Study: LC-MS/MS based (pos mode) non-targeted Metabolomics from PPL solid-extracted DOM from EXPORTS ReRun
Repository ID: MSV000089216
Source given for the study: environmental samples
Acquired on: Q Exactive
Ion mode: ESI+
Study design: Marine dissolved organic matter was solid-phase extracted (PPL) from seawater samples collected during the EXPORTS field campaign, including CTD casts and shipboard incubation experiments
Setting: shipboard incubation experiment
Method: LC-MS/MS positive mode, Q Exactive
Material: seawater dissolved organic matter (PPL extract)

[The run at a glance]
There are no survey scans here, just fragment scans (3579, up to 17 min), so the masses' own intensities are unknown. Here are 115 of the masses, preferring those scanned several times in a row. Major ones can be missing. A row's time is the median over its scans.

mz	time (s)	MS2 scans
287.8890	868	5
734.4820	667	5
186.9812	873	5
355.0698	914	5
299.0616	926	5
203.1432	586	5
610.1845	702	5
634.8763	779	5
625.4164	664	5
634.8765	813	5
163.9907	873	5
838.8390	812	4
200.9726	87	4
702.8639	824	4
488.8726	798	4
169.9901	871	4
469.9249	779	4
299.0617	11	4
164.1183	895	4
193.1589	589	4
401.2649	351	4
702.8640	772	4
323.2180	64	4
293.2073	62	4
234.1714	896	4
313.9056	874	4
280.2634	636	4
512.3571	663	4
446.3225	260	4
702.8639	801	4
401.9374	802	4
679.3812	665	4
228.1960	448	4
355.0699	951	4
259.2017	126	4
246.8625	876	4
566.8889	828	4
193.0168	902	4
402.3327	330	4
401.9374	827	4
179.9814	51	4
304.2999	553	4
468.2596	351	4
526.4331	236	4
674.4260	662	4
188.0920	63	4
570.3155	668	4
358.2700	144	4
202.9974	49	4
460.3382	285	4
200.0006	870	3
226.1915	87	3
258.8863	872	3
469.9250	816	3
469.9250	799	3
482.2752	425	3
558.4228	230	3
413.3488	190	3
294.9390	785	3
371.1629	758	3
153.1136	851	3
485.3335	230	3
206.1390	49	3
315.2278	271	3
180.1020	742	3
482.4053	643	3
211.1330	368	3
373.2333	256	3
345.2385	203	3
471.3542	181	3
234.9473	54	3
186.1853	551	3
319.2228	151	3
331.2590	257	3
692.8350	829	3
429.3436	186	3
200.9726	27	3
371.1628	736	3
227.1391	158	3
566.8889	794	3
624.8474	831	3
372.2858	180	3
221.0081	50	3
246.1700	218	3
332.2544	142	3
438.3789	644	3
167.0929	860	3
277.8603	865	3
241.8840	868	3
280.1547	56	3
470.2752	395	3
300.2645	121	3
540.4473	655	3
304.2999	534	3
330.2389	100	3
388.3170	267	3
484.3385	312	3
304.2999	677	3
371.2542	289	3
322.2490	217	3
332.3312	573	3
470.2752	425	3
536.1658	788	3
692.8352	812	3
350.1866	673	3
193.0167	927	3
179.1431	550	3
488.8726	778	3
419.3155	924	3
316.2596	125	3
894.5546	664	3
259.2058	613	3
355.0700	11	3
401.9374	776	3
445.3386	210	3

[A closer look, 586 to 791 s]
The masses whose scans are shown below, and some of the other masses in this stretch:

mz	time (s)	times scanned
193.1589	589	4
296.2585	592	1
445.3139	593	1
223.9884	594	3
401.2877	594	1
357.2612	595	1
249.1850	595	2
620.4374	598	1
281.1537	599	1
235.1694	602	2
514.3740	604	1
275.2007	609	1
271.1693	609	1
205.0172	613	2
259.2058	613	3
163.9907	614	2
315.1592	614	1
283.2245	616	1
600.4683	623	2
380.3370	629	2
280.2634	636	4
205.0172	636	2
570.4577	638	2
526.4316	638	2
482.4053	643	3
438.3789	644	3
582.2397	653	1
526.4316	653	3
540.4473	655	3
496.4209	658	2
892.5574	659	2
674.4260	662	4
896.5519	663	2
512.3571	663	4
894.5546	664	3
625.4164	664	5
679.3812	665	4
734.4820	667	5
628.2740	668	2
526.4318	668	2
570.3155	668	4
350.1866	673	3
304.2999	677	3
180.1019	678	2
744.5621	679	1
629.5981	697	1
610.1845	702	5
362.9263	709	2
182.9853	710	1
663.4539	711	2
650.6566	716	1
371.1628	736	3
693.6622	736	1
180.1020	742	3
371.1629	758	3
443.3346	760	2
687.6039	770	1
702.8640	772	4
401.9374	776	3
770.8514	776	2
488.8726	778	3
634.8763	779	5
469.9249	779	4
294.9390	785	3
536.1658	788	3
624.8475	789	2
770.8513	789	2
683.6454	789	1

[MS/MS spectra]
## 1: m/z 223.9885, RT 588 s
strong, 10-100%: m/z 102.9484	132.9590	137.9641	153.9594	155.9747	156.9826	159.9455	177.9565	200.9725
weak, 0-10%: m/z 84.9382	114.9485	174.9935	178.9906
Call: Reads as inorganic or metal-containing ion.

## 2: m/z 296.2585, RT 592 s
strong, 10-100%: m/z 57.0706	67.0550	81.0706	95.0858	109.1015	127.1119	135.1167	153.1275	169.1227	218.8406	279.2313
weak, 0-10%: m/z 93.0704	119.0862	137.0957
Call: Ion formula C18H34NO2+; adduct and structure open.
Assigned peaks:
  57.0706 = C4H9+
  67.0550 = C5H7+
  81.0706 = C6H9+
  93.0704 = C7H9+
  95.0858 = C7H11+
  109.1015 = C8H13+
  119.0862 = C9H11+
  127.1119 = C8H15O+
  135.1167 = C10H15+
  137.0957 = C9H13O+
  153.1275 = C10H17O+
  169.1227 = C10H17O2+

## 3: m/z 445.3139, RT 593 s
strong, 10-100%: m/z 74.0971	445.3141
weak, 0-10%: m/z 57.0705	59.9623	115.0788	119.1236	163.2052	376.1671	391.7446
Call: Ion formula C22H46NaO7+; adduct and structure open. This ion alone may not settle the call.

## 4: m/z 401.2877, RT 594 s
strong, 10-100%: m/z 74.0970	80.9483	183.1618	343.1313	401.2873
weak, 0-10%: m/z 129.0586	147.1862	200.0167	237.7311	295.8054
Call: Best ion formula, uncertain: C20H42NaO6+. This ion alone may not settle the call. Some main peaks are unassigned, so the spectrum may be mixed.

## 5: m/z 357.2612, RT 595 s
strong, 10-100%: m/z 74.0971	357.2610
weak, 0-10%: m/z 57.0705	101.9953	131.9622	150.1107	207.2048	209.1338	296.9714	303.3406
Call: Ion formula C18H38NaO5+; adduct and structure open. This ion alone may not settle the call.

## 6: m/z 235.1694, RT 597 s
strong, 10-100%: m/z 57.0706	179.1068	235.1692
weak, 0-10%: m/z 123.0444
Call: Likely 3,5-Ditert-butyl-4-hydroxybenzaldehyde, CC(C)(C)c1cc(C=O)cc(C(C)(C)C)c1O (C15H22O2, [M+H]+).
Candidates for C15H22O2 [M+H]+, with the chance of each:
  3,5-Ditert-butyl-4-hydroxybenzaldehyde, CC(C)(C)c1cc(C=O)cc(C(C)(C)C)c1O 88%
  3,5-Di-tert-butylsalicylaldehyde, CC(C)(C)c1cc(C=O)c(O)c(C(C)(C)C)c1 6%
  something else 6%
Assigned peaks:
  57.0706 = C4H9+
  123.0444 = C7H7O2+
  179.1068 = C11H15O2+
  235.1692 = C15H23O2+ precursor

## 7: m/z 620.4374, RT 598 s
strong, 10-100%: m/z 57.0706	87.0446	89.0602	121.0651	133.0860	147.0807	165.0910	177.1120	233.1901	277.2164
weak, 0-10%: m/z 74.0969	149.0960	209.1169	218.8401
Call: Likely formula C32H58O10 ([M+NH4]+, ion C32H62NO10+).
Candidates for C32H58O10 [M+NH4]+, with the chance of each:
  Igepal CA, CC(C)(C)CC(C)(C)c1ccc(OCCOCCOCCOCCOCCOCCOCCOCCOCCO)cc1 48%
  CCCCCCCCc1ccc(OCCOCCOCCOCCOCCOCCOCCOCCOCCO)cc1 10%
  something else 42%
Assigned peaks:
  57.0706 = C4H9+
  87.0446 = C4H7O2+
  89.0602 = C4H9O2+
  121.0651 = C8H9O+
  133.0860 = C6H13O3+
  147.0807 = C10H11O+
  149.0960 = C10H13O+
  165.0910 = C10H13O2+
  177.1120 = C8H17O4+
  209.1169 = C12H17O3+
  233.1901 = C16H25O+
  277.2164 = C18H29O2+

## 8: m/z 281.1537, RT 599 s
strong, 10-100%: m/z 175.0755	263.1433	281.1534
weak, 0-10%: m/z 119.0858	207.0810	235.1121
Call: Likely formula C19H20O2 ([M+H]+, ion C19H21O2+).
Assigned peaks:
  119.0858 = C9H11+
  175.0755 = C11H11O2+
  207.0810 = C15H11O+
  235.1121 = C17H15O+
  263.1433 = C19H19O+
  281.1534 = C19H21O2+ precursor

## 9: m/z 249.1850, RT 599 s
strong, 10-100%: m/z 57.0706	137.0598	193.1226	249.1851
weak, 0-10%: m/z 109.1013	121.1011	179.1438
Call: Likely 3',5'-Bis(tert-butyl)-4'-hydroxyacetophenone, CC(=O)c1cc(C(C)(C)C)c(O)c(C(C)(C)C)c1 (C16H24O2, [M+H]+).
Candidates for C16H24O2 [M+H]+, with the chance of each:
  3',5'-Bis(tert-butyl)-4'-hydroxyacetophenone, CC(=O)c1cc(C(C)(C)C)c(O)c(C(C)(C)C)c1 75%
  1-(3,5-ditert-butyl-2-hydroxyphenyl)ethanone, CC(=O)c1cc(C(C)(C)C)cc(C(C)(C)C)c1O 3%
  7-tert-butyl-2,2,8-trimethyl-3,4-dihydrochromen-6-ol, Cc1c2c(cc(O)c1C(C)(C)C)CCC(C)(C)O2 3%
  something else 19%
Assigned peaks:
  57.0706 = C4H9+
  109.1013 = C8H13+
  121.1011 = C9H13+
  137.0598 = C8H9O2+
  179.1438 = C12H19O+
  193.1226 = C12H17O2+
  249.1851 = C16H25O2+ precursor

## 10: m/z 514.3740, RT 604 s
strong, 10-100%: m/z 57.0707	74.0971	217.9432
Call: Ion formula C28H52NO7+; adduct and structure open. This ion alone may not settle the call.
Assigned peaks:
  57.0707 = C4H9+
  74.0971 = C4H12N+

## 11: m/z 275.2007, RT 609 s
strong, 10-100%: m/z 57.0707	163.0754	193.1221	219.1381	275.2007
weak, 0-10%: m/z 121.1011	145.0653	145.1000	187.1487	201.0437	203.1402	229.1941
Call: Likely formula C18H26O2 ([M+H]+, ion C18H27O2+). Likely class: Benzene and substituted derivatives.
Candidates for C18H26O2 [M+H]+, with the chance of each:
  4-(3,5-ditert-butyl-4-hydroxyphenyl)but-3-en-2-one, CC(=O)C=Cc1cc(C(C)(C)C)c(O)c(C(C)(C)C)c1 20%
  3-(3,5-ditert-butyl-4-hydroxyphenyl)-2-methylprop-2-enal, CC(C=O)=Cc1cc(C(C)(C)C)c(O)c(C(C)(C)C)c1 15%
  something else 65%
Assigned peaks:
  57.0707 = C4H9+
  121.1011 = C9H13+
  145.0653 = C10H9O+
  163.0754 = C10H11O2+
  187.1487 = C14H19+
  193.1221 = C12H17O2+
  219.1381 = C14H19O2+
  275.2007 = C18H27O2+ precursor

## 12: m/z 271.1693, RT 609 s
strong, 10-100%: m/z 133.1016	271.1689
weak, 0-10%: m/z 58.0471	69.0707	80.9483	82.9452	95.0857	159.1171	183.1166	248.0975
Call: Ion formula C18H23O2+; adduct and structure open.
Candidates, with the chance of each:
  6beta-hydroxyestradiol-17beta, CC12CCC3c4ccc(O)cc4C(O)CC3C1CCC2O as [M+H-H2O]+ 25%
  2-[4-[(4-propan-2-ylphenyl)methoxy]phenyl]ethanol, CC(C)c1ccc(COc2ccc(CCO)cc2)cc1 as [M+H]+ 4%
  something else 71%
Assigned peaks:
  69.0707 = C5H9+
  95.0857 = C7H11+
  133.1016 = C10H13+
  159.1171 = C12H15+
  183.1166 = C14H15+
  271.1689 = C18H23O2+ precursor

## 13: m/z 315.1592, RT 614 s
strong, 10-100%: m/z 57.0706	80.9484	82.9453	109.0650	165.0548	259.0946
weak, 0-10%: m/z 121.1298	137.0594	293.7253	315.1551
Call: Likely formula C19H22O4 ([M+H]+, ion C19H23O4+).
Assigned peaks:
  57.0706 = C4H9+
  109.0650 = C7H9O+
  137.0594 = C8H9O2+
  165.0548 = C9H9O3+

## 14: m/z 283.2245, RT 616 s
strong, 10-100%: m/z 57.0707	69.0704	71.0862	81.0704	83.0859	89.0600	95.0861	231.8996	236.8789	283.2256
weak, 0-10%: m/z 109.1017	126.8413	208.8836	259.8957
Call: Likely formula C15H32O3 ([M+Na]+, ion C15H32NaO3+). This ion alone may not settle the call.
Assigned peaks:
  57.0707 = C4H9+
  69.0704 = C5H9+
  71.0862 = C5H11+
  81.0704 = C6H9+
  83.0859 = C6H11+
  95.0861 = C7H11+
  109.1017 = C8H13+
  283.2256 = C15H32NaO3+ precursor

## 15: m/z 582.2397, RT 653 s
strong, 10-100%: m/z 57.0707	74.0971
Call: Ranked ion formulas (unconfirmed): C24H40NO15+ 0.47. Low-mass fragments fit 74.0971 C4H12N+.

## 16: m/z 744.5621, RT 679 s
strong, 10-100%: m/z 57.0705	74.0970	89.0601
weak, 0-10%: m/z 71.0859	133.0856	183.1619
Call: Ranked ion formulas (unconfirmed): C41H78NO10+ 0.76. If right, neutral C41H77NO10, [M+H]+. Under C41H78NO10+: fragment formulas: 74.0970 C4H12N+, 71.0859 C5H11+, 57.0705 C4H9+.

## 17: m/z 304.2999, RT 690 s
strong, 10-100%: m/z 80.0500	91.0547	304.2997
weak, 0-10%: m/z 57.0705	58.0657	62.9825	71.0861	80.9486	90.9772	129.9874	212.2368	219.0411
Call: Cetylpyridinium, CCCCCCCCCCCCCCCC[n+]1ccccc1 or a close isomer (C21H38N, [M]+). Likely class: Pyridines and derivatives.
Assigned peaks:
  57.0705 = C4H9+
  58.0657 = C3H8N+
  71.0861 = C5H11+
  80.0500 = C5H6N+
  91.0547 = C7H7+
  212.2368 = C14H30N+
  304.2997 = C21H38N+ precursor

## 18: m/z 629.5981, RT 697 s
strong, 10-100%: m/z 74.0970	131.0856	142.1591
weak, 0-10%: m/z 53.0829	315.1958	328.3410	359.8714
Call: Ranked ion formulas (unconfirmed): C41H77N2O2+ 0.80. If right, neutral C41H76N2O2, [M+H]+. Under C41H77N2O2+: assigned ions: 142.1591 C9H20N+, 131.0856 C10H11+, 74.0970 C4H12N+.

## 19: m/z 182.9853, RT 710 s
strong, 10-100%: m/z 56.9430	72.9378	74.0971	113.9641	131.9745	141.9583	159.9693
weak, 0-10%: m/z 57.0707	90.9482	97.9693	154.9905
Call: Reads as inorganic or metal-containing ion.

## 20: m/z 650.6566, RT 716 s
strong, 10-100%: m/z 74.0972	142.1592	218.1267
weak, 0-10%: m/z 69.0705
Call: Ranked ion formulas (unconfirmed): C41H84N3O2+ 0.16. Low-mass fragments fit 142.1592 C9H20N+, 69.0705 C5H9+.

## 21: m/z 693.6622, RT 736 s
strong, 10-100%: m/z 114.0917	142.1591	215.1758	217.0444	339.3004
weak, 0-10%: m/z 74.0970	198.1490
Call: Ranked ion formulas (unconfirmed): C42H85N4O3+ 0.10. Low-mass fragments fit 142.1591 C9H20N+, 114.0917 C6H12NO+.

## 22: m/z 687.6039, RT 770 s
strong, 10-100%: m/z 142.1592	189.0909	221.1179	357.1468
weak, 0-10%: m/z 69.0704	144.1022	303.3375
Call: Ranked ion formulas (unconfirmed): C43H79N2O4+ 0.57. Under C43H79N2O4+: fragments: 221.1179 C13H17O3+, 189.0909 C12H13O2+, 144.1022 C7H14NO2+, 142.1592 C9H20N+, 69.0704 C5H9+.

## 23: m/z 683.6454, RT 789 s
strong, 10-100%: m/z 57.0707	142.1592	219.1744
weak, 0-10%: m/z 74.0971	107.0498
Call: Ranked ion formulas (unconfirmed): C45H83N2O2+ 0.88. If right, neutral C45H82N2O2, [M+H]+. Under C45H83N2O2+: peaks explained: 219.1744 C15H23O+, 142.1592 C9H20N+, 107.0498 C7H7O+, 74.0971 C4H12N+, 57.0707 C4H9+.

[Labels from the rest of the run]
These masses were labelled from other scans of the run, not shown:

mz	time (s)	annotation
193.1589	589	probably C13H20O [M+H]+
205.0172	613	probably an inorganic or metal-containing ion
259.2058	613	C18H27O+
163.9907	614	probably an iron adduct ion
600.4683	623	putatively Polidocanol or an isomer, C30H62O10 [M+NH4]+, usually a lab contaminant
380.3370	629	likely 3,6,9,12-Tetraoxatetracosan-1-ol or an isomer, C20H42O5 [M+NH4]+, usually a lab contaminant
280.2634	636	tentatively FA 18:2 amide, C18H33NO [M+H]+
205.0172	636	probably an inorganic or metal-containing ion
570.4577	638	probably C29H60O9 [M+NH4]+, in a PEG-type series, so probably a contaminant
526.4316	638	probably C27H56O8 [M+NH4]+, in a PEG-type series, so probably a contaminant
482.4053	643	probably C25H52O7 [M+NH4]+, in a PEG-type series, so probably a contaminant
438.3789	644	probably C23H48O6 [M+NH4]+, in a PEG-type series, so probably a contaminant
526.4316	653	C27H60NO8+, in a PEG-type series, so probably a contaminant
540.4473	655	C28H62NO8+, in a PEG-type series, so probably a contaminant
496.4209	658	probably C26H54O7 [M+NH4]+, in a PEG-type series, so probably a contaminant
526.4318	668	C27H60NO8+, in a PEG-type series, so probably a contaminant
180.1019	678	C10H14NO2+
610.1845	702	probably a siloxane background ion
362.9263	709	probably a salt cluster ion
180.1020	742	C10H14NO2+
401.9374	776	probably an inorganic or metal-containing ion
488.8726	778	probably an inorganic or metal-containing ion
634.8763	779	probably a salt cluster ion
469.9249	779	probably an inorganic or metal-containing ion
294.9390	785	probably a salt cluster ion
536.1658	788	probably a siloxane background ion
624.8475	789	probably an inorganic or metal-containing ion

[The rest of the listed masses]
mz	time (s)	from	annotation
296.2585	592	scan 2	C18H34NO2+
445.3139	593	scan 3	probably C22H46NaO7+
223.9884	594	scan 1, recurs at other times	probably an inorganic or metal-containing ion (perhaps background, or a peak's tail)
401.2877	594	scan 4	tentatively C20H42NaO6+ (the spectrum may be mixed)
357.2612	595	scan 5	probably C18H38NaO5+
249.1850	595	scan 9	likely 3',5'-Bis(tert-butyl)-4'-hydroxyacetophenone, C16H24O2 [M+H]+, usually a lab contaminant
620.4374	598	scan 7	probably C32H58O10 [M+NH4]+
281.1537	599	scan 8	probably C19H20O2 [M+H]+
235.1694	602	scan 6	likely 3,5-Ditert-butyl-4-hydroxybenzaldehyde, C15H22O2 [M+H]+, usually a lab contaminant
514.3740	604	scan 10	probably C28H52NO7+
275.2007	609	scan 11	probably C18H26O2 [M+H]+
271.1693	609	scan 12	C18H23O2+
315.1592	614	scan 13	probably C19H22O4 [M+H]+
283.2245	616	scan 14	probably C15H32O3 [M+Na]+
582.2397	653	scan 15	no label
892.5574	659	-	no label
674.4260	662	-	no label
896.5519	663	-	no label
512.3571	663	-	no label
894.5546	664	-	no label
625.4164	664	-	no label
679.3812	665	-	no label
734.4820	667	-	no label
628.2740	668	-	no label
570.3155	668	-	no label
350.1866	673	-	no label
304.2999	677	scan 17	Cetylpyridinium or an isomer, C21H38N [M]+, usually a lab contaminant
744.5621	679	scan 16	no label
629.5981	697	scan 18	no label
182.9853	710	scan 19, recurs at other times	probably an inorganic or metal-containing ion (perhaps background, or a peak's tail)
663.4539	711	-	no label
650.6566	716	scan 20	no label
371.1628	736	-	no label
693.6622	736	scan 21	no label
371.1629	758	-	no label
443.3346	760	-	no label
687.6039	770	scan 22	no label
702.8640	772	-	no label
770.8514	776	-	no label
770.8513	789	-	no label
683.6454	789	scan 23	no label